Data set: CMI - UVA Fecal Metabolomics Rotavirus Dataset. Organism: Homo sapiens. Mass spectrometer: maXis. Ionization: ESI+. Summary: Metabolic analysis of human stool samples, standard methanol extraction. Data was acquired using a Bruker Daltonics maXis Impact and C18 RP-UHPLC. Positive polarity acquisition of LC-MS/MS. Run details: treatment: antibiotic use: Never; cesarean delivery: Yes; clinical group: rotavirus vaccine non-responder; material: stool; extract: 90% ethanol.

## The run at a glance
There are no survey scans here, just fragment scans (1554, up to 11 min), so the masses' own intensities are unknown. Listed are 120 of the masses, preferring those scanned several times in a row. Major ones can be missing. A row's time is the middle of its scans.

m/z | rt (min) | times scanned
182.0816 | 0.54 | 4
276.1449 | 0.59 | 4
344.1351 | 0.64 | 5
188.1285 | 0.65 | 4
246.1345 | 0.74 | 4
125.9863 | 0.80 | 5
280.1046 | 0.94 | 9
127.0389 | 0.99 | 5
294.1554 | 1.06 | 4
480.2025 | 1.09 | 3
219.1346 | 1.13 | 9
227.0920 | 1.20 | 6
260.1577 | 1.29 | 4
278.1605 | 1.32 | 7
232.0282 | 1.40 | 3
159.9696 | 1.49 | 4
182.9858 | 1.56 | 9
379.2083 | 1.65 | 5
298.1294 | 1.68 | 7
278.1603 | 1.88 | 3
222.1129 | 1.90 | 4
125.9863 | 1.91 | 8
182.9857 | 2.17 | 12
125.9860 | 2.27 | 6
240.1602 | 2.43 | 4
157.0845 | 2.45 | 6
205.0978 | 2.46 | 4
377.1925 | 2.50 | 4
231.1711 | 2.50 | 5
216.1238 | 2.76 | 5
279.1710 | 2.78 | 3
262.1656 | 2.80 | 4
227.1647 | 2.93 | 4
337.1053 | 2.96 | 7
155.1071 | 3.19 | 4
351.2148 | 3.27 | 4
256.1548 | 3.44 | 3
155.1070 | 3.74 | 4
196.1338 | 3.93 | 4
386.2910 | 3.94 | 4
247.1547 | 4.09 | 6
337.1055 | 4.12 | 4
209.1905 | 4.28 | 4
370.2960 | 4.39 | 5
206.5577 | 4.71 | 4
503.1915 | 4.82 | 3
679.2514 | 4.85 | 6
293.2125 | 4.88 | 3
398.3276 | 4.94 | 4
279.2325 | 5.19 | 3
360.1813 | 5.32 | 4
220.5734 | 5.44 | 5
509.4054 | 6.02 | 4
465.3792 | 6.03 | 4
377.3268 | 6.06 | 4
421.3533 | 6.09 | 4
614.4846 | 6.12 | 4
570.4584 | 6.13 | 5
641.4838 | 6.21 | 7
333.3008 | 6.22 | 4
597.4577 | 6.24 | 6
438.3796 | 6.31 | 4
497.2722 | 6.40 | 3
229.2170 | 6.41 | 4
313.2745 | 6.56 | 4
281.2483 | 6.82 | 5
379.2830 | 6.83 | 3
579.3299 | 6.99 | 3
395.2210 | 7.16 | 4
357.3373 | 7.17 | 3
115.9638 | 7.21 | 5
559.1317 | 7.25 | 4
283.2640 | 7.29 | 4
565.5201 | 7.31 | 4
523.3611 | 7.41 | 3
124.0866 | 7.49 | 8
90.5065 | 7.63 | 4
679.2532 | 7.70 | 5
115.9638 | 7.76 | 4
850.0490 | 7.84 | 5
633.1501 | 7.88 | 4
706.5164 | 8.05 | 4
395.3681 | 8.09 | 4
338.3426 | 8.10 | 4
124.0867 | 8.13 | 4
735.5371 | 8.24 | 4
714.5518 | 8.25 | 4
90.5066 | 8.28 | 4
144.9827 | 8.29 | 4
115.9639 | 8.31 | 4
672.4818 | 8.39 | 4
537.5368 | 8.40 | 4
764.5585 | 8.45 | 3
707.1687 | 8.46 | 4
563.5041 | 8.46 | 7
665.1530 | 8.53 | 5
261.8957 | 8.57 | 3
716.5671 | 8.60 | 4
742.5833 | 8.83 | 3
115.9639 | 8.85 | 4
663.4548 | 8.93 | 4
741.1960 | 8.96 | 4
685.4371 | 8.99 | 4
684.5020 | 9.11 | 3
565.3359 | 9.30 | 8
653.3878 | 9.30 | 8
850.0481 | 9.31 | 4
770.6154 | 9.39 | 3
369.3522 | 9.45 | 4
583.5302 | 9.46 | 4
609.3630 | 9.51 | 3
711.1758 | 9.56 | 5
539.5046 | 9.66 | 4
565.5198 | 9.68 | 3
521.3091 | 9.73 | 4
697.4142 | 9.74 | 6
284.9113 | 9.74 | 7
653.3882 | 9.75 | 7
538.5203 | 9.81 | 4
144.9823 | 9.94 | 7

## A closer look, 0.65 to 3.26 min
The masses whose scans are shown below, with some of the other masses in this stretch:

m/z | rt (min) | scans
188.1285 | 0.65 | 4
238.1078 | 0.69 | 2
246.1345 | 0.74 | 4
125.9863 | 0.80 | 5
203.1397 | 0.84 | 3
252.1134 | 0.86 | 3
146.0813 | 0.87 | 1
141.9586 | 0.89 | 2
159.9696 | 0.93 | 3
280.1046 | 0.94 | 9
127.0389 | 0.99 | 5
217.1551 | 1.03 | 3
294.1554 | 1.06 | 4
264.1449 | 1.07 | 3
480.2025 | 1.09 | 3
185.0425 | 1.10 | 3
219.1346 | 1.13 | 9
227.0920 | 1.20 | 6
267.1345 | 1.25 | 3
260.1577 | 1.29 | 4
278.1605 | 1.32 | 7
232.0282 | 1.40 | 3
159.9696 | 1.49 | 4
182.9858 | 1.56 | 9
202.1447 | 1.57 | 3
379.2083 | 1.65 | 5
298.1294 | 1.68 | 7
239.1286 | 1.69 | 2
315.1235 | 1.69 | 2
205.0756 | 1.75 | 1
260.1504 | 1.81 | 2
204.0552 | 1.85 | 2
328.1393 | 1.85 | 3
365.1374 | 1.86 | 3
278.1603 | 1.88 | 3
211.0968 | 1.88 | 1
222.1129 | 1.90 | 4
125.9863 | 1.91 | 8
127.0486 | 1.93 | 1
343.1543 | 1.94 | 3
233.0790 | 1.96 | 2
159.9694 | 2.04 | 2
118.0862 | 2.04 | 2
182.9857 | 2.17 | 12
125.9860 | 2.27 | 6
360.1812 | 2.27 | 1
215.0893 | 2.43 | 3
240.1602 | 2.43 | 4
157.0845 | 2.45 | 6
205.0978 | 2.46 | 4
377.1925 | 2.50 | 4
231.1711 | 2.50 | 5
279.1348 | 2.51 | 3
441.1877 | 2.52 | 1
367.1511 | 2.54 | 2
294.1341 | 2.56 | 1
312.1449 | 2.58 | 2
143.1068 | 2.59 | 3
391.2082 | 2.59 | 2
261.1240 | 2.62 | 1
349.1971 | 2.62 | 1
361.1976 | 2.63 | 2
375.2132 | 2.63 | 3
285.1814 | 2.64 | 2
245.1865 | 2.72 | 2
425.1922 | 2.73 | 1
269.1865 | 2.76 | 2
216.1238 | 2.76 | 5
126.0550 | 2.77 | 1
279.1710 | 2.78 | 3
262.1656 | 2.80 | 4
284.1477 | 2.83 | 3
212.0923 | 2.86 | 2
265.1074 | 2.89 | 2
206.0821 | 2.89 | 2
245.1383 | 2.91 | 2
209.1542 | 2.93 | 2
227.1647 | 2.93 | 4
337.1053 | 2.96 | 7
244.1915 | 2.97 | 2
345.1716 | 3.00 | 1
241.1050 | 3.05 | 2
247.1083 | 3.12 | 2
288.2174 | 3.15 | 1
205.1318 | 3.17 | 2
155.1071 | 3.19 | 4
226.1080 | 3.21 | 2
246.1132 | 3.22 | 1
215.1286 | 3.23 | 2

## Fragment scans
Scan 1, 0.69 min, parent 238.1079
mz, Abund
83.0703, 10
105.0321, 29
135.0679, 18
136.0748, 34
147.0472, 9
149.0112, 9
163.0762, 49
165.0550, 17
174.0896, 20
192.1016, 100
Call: Composition C12H16NO4+; not identified further. Class: Carboxylic acids and derivatives.
Peaks:
- 135.0679 = C8H9NO+•
- 163.0762 = C10H11O2+ loss of C2H5NO2
- 165.0550 = C9H9O3+ loss of C3H7NO
- 192.1016 = C11H14NO2+ loss of CH2O2
Chance of each structure for C12H15NO4 [M+H]+:
- 0.20 3-(4-hydroxyphenyl)-2-(2-oxopropylamino)propanoic acid, CC(=O)CNC(Cc1ccc(O)cc1)C(=O)O
- 0.80 other

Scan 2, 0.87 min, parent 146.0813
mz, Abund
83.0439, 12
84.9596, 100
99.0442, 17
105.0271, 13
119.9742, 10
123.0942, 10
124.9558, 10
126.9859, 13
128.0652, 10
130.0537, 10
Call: Best ion formula, uncertain: C6H12NO3+. Some main peaks are unassigned, so the spectrum may be mixed.

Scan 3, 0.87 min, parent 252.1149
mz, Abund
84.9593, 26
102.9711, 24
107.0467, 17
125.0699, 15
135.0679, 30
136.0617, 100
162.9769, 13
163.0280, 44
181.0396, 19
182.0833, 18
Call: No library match. Formula: undetermined.

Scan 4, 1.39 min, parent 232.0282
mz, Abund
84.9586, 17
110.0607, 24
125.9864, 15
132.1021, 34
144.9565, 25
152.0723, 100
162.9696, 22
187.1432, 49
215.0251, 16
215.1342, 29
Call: Best ion formula, uncertain: C8H10NO5S+. Some main peaks are unassigned, so the spectrum may be mixed.

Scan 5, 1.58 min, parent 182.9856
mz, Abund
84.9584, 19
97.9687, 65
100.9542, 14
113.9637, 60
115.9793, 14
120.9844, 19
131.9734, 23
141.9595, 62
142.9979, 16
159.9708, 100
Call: Likely inorganic or metal-containing ion. This scan alone may not settle the call.

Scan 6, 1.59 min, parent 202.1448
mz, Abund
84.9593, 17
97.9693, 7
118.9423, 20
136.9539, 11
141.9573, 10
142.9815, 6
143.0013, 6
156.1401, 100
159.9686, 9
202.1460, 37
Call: Composition C10H20NO3+; not identified further. This scan alone may not settle the call.

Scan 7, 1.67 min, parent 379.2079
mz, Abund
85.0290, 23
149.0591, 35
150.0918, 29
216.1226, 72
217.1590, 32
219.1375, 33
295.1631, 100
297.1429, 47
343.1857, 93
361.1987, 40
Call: Best ion formula, uncertain: C16H31N2O8+. This scan alone may not settle the call.
Peaks:
- 85.0290 = C4H5O2+
- 149.0591 = C9H9O2+
- 150.0918 = C9H12NO+
- 216.1226 = C10H18NO4+
- 217.1590 = C15H21O+
- 219.1375 = C14H19O2+
- 343.1857 = C16H27N2O6+ loss of 2 H2O

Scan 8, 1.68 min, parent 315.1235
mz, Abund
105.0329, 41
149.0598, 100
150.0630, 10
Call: [M+H]+ of C18H18O5; a weak lead is Diethylene glycol dibenzoate, O=C(OCCOCCOC(=O)c1ccccc1)c1ccccc1 or something close to it. This scan alone may not settle the call.
Peaks:
- 105.0329 = C7H5O+
- 149.0598 = C9H9O2+
Chance of each structure for C18H18O5 [M+H]+:
- 0.39 Diethylene glycol dibenzoate, O=C(OCCOCCOC(=O)c1ccccc1)c1ccccc1
- 0.61 other

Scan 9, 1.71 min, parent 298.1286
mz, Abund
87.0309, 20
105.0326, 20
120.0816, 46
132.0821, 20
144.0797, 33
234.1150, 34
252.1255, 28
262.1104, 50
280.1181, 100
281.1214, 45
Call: Composition C14H20NO6+; not identified further.

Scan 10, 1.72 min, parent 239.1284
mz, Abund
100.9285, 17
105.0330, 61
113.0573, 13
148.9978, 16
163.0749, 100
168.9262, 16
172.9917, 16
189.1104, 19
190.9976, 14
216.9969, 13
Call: Best ion formula, uncertain: C13H19O4+. Some main peaks are unassigned, so the spectrum may be mixed.

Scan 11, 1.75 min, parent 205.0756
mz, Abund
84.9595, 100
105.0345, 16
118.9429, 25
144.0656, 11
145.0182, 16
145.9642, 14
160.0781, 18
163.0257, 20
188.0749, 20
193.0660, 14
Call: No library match. Formula: undetermined. By mass alone: 144.0656 C6H10NO3+.

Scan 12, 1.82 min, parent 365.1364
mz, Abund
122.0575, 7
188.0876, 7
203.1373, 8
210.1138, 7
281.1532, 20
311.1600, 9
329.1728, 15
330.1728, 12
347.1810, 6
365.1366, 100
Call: Best ion formula, uncertain: C20H22NaO5+.

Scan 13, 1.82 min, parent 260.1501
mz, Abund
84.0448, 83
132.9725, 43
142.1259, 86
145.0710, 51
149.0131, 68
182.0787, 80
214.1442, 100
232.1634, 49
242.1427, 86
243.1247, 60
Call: Composition C12H22NO5+; not identified further. Some main peaks are unassigned, so the spectrum may be mixed.

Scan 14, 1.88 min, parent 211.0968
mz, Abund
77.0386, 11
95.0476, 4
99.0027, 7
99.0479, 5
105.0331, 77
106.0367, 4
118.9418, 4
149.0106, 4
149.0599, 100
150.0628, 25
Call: [M+H]+ of C11H14O4, probably 2-(2-Hydroxyethoxy)ethyl benzoate, O=C(OCCOCCO)c1ccccc1. This scan alone may not settle the call.
Peaks:
- 77.0386 = C6H5+ phenyl
- 105.0331 = C7H5O+ benzoyl
- 149.0599 = C9H9O2+ (piece *CCOC(=O)c1ccccc1)
Chance of each structure for C11H14O4 [M+H]+:
- 0.77 2-(2-Hydroxyethoxy)ethyl benzoate, O=C(OCCOCCO)c1ccccc1
- 0.23 other

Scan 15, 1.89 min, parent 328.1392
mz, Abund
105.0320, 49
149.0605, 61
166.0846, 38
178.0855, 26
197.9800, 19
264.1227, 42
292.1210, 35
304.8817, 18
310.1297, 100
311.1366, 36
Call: Best ion formula, uncertain: C15H22NO7+.

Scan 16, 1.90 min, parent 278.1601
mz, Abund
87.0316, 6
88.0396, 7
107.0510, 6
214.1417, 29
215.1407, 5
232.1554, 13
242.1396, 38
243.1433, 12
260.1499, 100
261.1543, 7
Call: Composition C12H24NO6+; not identified further. This scan alone may not settle the call.
Peaks:
- 88.0396 = C3H6NO2+
- 232.1554 = C11H22NO4+ loss of CH2O2
- 242.1396 = C12H20NO4+ loss of 2 H2O
- 260.1499 = C12H22NO5+ loss of H2O

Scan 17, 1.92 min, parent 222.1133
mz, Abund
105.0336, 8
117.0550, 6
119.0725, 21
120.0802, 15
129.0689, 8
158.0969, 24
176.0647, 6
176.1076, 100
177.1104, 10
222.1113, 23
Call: Likely formula C12H15NO3 ([M+H]+, ion C12H16NO3+). Class: Carboxylic acids and derivatives.
Peaks:
- 105.0336 = C7H5O+
- 117.0550 = C5H9O3+
- 119.0725 = C8H9N+•
- 120.0802 = C8H10N+
- 158.0969 = C11H12N+ loss of CH2O2 + H2O
- 176.1076 = C11H14NO+ loss of CH2O2
- 222.1113 = C12H16NO3+ (precursor)
Chance of each structure for C12H15NO3 [M+H]+:
- 0.17 2-(2-oxopropylamino)-3-phenylpropanoic acid, CC(=O)CNC(Cc1ccccc1)C(=O)O
- 0.83 other

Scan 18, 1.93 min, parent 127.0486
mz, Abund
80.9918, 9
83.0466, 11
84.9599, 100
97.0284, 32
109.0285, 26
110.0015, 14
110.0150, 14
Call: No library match. Formula: undetermined. By mass alone: 97.0284 C5H5O2+.

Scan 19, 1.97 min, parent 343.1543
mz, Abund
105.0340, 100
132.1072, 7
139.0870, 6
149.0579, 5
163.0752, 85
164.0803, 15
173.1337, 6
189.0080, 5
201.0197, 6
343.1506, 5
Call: [M+H]+ of C20H22O5; probably Di(propylene glycol) dibenzoate, CC(COCC(C)OC(=O)c1ccccc1)OC(=O)c1ccccc1 or a near isomer.
Peaks:
- 105.0340 = C7H5O+
- 163.0752 = C10H11O2+
- 343.1506 = C20H23O5+ (precursor)
Chance of each structure for C20H22O5 [M+H]+:
- 0.44 Di(propylene glycol) dibenzoate, CC(COCC(C)OC(=O)c1ccccc1)OC(=O)c1ccccc1
- 0.27 2-(2-benzoyloxypropoxy)propyl benzoate, CC(COC(=O)c1ccccc1)OCC(C)OC(=O)c1ccccc1
- 0.08 3-(3-benzoyloxypropoxy)propyl benzoate, O=C(OCCCOCCCOC(=O)c1ccccc1)c1ccccc1
- 0.04 3-(2-benzoyloxypropoxy)propyl benzoate, CC(COCCCOC(=O)c1ccccc1)OC(=O)c1ccccc1
- 0.17 other

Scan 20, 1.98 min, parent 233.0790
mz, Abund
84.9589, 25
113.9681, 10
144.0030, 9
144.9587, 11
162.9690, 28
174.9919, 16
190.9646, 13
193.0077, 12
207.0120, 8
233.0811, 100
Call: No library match. Formula: undetermined.

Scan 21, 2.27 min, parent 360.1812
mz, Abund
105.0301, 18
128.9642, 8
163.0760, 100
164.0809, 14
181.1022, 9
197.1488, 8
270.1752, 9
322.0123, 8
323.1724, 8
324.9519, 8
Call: Composition C20H26NO5+; not identified further.
Peaks:
- 163.0760 = C10H11O2+
- 181.1022 = C14H13+

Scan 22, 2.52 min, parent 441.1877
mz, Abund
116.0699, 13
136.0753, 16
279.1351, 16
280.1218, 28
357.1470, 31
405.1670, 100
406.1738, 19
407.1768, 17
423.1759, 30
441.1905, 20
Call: Likely formula C20H28N2O9 ([M+H]+, ion C20H29N2O9+). Class: Carboxylic acids and derivatives.
Peaks:
- 116.0699 = C5H10NO2+
- 136.0753 = C8H10NO+
- 279.1351 = C14H19N2O4+
- 280.1218 = C17H16N2O2+•
- 405.1670 = C20H25N2O7+ loss of 2 H2O
- 406.1738 = C20H26N2O7+•
- 423.1759 = C20H27N2O8+ loss of H2O
- 441.1905 = C20H29N2O9+ (precursor)
Chance of each structure for C20H28N2O9 [M+H]+:
- 0.07 O=C(CNC(Cc1ccc(O)cc1)C(=O)N1CCCC1C(=O)O)C(O)C(O)C(O)CO (in silico)
- 0.06 O=C(O)C1CCCN1C(=O)C(Cc1ccc(O)cc1)NCC1(O)OC(CO)C(O)C1O (in silico)
- 0.87 other

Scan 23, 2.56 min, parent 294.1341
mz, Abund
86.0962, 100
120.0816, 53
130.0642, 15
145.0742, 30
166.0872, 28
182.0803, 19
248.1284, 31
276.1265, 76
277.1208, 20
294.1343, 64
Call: Composition C15H20NO5+; not identified further. Class: Carboxylic acids and derivatives.
Peaks:
- 86.0962 = C5H12N+
- 120.0816 = C8H10N+
- 166.0872 = C9H12NO2+
- 248.1284 = C14H18NO3+ loss of CH2O2
- 294.1343 = C15H20NO5+ (precursor)

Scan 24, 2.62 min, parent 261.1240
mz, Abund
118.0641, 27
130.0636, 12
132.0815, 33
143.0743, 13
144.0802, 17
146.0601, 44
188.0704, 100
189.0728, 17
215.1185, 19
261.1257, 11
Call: Likely formula C14H16N2O3 ([M+H]+, ion C14H17N2O3+).
Peaks:
- 132.0815 = C9H10N+
- 144.0802 = C10H10N+
- 146.0601 = C9H8NO+
- 188.0704 = C11H10NO2+ loss of C3H7NO
- 215.1185 = C13H15N2O+ loss of CH2O2
- 261.1257 = C14H17N2O3+ (precursor)
Chance of each structure for C14H16N2O3 [M+H]+:
- 0.44 3-(1H-indol-3-yl)-2-(2-oxopropylamino)propanoic acid, CC(=O)CNC(Cc1c[nH]c2ccccc12)C(=O)O
- 0.04 CC(C=O)NC(Cc1c[nH]c2ccccc12)C(=O)O
- 0.52 other

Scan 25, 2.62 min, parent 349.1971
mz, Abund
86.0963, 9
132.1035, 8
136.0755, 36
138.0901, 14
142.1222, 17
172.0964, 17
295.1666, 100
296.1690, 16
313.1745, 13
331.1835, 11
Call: Best ion formula, uncertain: C15H29N2O7+. This scan alone may not settle the call.

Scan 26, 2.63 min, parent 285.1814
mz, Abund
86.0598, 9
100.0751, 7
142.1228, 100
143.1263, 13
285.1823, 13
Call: Likely formula C14H24N2O4 ([M+H]+, ion C14H25N2O4+).
Peaks:
- 86.0598 = C4H8NO+
- 100.0751 = C5H10NO+
- 142.1228 = C8H16NO+
- 285.1823 = C14H25N2O4+ (precursor)

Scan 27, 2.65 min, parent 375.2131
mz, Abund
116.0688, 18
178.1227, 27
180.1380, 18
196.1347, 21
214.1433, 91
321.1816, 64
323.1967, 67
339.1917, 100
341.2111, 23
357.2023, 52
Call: Composition C17H31N2O7+; not identified further. Possibly formed in the source.
Peaks:
- 178.1227 = C11H16NO+
- 180.1380 = C11H18NO+
- 214.1433 = C11H20NO3+
- 321.1816 = C17H25N2O4+ loss of 3 H2O
- 339.1917 = C17H27N2O5+ loss of 2 H2O
- 357.2023 = C17H29N2O6+ loss of H2O

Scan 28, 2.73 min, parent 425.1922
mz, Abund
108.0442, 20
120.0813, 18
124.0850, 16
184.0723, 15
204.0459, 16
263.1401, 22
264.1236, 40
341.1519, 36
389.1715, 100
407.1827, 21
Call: Likely formula C20H28N2O8 ([M+H]+, ion C20H29N2O8+).
Peaks:
- 108.0442 = C6H6NO+
- 120.0813 = C8H10N+
- 263.1401 = C14H19N2O3+
- 264.1236 = C14H18NO4+
- 389.1715 = C20H25N2O6+ loss of 2 H2O
- 407.1827 = C20H27N2O7+ loss of H2O
Chance of each structure for C20H28N2O8 [M+H]+:
- 0.11 O=C(CNC(Cc1ccccc1)C(=O)N1CCCC1C(=O)O)C(O)C(O)C(O)CO (in silico)
- 0.04 O=C(O)C1CCCN1C(=O)C(Cc1ccccc1)NCC1(O)OC(CO)C(O)C1O (in silico)
- 0.85 other

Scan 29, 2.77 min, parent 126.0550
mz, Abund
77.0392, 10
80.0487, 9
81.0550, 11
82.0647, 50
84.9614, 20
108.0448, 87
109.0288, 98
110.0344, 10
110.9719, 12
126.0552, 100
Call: Best ion formula, uncertain: C6H8NO2+. Possibly formed in the source.
Peaks:
- 80.0487 = C5H6N+ loss of CH2O2
- 82.0647 = C5H8N+ loss of CO2
- 108.0448 = C6H6NO+ loss of H2O
- 109.0288 = C6H5O2+ loss of NH3
- 126.0552 = C6H8NO2+ (precursor)

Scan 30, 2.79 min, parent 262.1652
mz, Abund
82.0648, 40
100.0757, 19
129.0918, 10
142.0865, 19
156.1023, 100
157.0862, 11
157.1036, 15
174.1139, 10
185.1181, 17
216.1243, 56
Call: Likely formula C12H23NO5 ([M+H]+, ion C12H24NO5+).
Peaks:
- 82.0648 = C5H8N+
- 100.0757 = C5H10NO+
- 129.0918 = C7H13O2+
- 142.0865 = C7H12NO2+
- 156.1023 = C8H14NO2+
- 157.0862 = C8H13O3+
- 185.1181 = C10H17O3+ loss of C2H7NO2

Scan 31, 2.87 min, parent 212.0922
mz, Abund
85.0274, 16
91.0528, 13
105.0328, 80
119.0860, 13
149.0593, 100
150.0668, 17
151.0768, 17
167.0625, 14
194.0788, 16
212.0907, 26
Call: Composition C10H14NO4+; not identified further.
Peaks:
- 105.0328 = C7H5O+
- 119.0860 = C9H11+ loss of CH3NO4
- 149.0593 = C9H9O2+ loss of CH5NO2
- 150.0668 = C9H10O2+•
- 212.0907 = C10H14NO4+ (precursor)

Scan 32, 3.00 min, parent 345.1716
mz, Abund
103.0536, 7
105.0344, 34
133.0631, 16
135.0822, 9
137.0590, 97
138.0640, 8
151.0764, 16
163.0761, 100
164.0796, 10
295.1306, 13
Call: Composition C20H25O5+; not identified further. This scan alone may not settle the call.
Peaks:
- 103.0536 = C8H7+
- 105.0344 = C7H5O+
- 137.0590 = C8H9O2+
- 151.0764 = C9H11O2+
- 163.0761 = C10H11O2+
Chance of each structure:
- 0.21 Secoisolariciresinol, COc1cc(CC(CO)C(CO)Cc2ccc(O)c(OC)c2)ccc1O as [M+H-H2O]+
- 0.05 3,4-Divanillyltetrahydrofuran, COc1cc(CC2COCC2Cc2ccc(O)c(OC)c2)ccc1O as [M+H]+
- 0.03 C=CCC1CC2(C(C)Cc3ccc(OC)c(O)c3)OCOC2=CC1=O as [M+H]+
- 0.71 other

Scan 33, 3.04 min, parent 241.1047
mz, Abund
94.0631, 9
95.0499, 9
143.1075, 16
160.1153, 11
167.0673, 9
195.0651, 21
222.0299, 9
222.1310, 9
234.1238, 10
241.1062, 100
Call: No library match. Formula: undetermined.

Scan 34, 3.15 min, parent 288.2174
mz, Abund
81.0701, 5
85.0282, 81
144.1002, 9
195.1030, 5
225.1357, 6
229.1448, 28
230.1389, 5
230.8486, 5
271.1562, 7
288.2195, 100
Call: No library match. Formula: undetermined. By mass alone: 85.0282 C4H5O2+, 81.0701 C6H9+.

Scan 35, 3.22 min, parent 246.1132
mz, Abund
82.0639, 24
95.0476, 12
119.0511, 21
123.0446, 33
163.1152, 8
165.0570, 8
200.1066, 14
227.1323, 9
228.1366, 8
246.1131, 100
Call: Best ion formula, uncertain: C14H16NO3+.

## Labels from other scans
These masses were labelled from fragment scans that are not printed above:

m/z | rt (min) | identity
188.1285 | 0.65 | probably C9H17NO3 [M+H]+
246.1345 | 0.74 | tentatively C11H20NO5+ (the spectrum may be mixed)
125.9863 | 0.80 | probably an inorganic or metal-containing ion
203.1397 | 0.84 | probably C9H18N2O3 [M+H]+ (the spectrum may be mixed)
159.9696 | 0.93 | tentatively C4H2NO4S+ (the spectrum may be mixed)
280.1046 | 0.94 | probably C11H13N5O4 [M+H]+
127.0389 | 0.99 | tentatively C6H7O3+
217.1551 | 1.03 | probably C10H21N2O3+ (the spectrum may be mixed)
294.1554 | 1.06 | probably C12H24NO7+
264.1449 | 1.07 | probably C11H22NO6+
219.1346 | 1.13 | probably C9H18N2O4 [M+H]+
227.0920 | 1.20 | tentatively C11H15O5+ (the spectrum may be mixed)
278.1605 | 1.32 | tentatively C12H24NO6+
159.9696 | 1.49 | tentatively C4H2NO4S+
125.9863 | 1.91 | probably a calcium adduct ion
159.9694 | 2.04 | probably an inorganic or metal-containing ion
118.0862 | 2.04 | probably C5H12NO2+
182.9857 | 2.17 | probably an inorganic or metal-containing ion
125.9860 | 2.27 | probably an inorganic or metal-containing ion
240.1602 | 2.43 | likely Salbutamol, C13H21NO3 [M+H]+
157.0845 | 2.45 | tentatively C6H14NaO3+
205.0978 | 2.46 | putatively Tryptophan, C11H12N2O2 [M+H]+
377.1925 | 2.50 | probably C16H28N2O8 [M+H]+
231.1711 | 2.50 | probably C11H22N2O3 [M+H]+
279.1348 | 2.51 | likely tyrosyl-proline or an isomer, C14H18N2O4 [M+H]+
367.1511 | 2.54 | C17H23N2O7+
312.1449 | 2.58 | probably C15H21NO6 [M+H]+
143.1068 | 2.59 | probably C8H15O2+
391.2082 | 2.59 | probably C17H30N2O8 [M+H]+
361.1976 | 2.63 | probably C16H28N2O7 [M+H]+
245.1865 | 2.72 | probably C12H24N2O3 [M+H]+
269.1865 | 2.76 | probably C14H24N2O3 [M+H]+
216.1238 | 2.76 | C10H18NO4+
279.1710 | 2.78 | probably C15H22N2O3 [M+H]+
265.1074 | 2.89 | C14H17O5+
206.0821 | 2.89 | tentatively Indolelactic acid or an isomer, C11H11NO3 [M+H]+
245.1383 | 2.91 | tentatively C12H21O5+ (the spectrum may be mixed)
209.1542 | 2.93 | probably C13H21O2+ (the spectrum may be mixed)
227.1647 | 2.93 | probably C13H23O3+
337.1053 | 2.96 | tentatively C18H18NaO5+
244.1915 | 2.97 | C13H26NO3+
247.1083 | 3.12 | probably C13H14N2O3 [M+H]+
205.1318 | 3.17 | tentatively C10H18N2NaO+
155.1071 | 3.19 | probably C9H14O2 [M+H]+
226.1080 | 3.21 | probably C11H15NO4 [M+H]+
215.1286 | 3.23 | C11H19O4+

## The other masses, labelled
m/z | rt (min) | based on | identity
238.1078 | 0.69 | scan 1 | C12H16NO4+
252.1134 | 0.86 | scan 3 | unassigned
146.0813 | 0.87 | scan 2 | tentatively C6H12NO3+ (the spectrum may be mixed)
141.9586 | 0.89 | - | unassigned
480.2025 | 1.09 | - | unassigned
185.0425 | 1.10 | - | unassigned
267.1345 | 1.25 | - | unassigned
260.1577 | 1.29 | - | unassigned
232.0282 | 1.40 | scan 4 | tentatively C8H10NO5S+ (the spectrum may be mixed)
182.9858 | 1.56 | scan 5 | probably an inorganic or metal-containing ion
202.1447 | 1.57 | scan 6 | probably C10H20NO3+
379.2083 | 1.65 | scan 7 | tentatively C16H31N2O8+
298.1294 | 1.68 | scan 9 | probably C14H20NO6+
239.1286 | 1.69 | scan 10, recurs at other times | tentatively C13H19O4+ (the spectrum may be mixed) (perhaps background, or a peak's tail)
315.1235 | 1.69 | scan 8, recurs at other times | tentatively Diethylene glycol dibenzoate or an isomer, C18H18O5 [M+H]+, usually a lab contaminant (perhaps background, or a peak's tail)
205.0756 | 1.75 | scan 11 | unassigned
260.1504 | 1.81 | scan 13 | probably C12H22NO5+ (the spectrum may be mixed)
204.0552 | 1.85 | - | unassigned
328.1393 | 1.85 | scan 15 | tentatively C15H22NO7+
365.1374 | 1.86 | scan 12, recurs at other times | tentatively C20H22NaO5+ (perhaps background, or a peak's tail)
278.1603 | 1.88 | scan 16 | probably C12H24NO6+
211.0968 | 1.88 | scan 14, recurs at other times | likely 2-(2-Hydroxyethoxy)ethyl benzoate, C11H14O4 [M+H]+, usually a lab contaminant (perhaps background, or a peak's tail)
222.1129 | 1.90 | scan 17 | probably C12H15NO3 [M+H]+
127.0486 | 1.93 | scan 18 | unassigned
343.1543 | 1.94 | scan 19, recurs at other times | likely Di(propylene glycol) dibenzoate or an isomer, C20H22O5 [M+H]+, usually a lab contaminant (perhaps background, or a peak's tail)
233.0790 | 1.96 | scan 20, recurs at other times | unassigned (perhaps background, or a peak's tail)
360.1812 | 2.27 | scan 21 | C20H26NO5+
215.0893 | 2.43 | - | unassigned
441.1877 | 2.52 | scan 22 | probably C20H28N2O9 [M+H]+
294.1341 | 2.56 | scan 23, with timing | probably [M+H-H2O]+ of the molecule that gives 312.1449 (C15H21NO6)
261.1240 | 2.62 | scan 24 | probably C14H16N2O3 [M+H]+
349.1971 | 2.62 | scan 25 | tentatively C15H29N2O7+
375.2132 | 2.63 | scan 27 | C17H31N2O7+
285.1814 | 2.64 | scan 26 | probably C14H24N2O4 [M+H]+
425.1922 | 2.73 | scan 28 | probably C20H28N2O8 [M+H]+
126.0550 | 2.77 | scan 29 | tentatively C6H8NO2+
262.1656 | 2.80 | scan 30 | probably C12H23NO5 [M+H]+
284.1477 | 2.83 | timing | probably [M+Na]+ of the molecule that gives 262.1656 (C12H23NO5)
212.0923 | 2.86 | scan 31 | C10H14NO4+
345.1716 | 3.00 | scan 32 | probably C20H25O5+
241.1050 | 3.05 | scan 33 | unassigned
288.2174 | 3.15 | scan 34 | unassigned
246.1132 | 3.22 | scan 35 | tentatively C14H16NO3+

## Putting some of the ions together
- At 2.58 min, 2 masses probably come from one molecule, C15H21NO6: 312.1449 [M+H]+ and 294.1341 [M+H-H2O]+.
- At 2.80 min, 2 masses probably come from one molecule, C12H23NO5: 262.1656 [M+H]+ and 284.1477 [M+Na]+.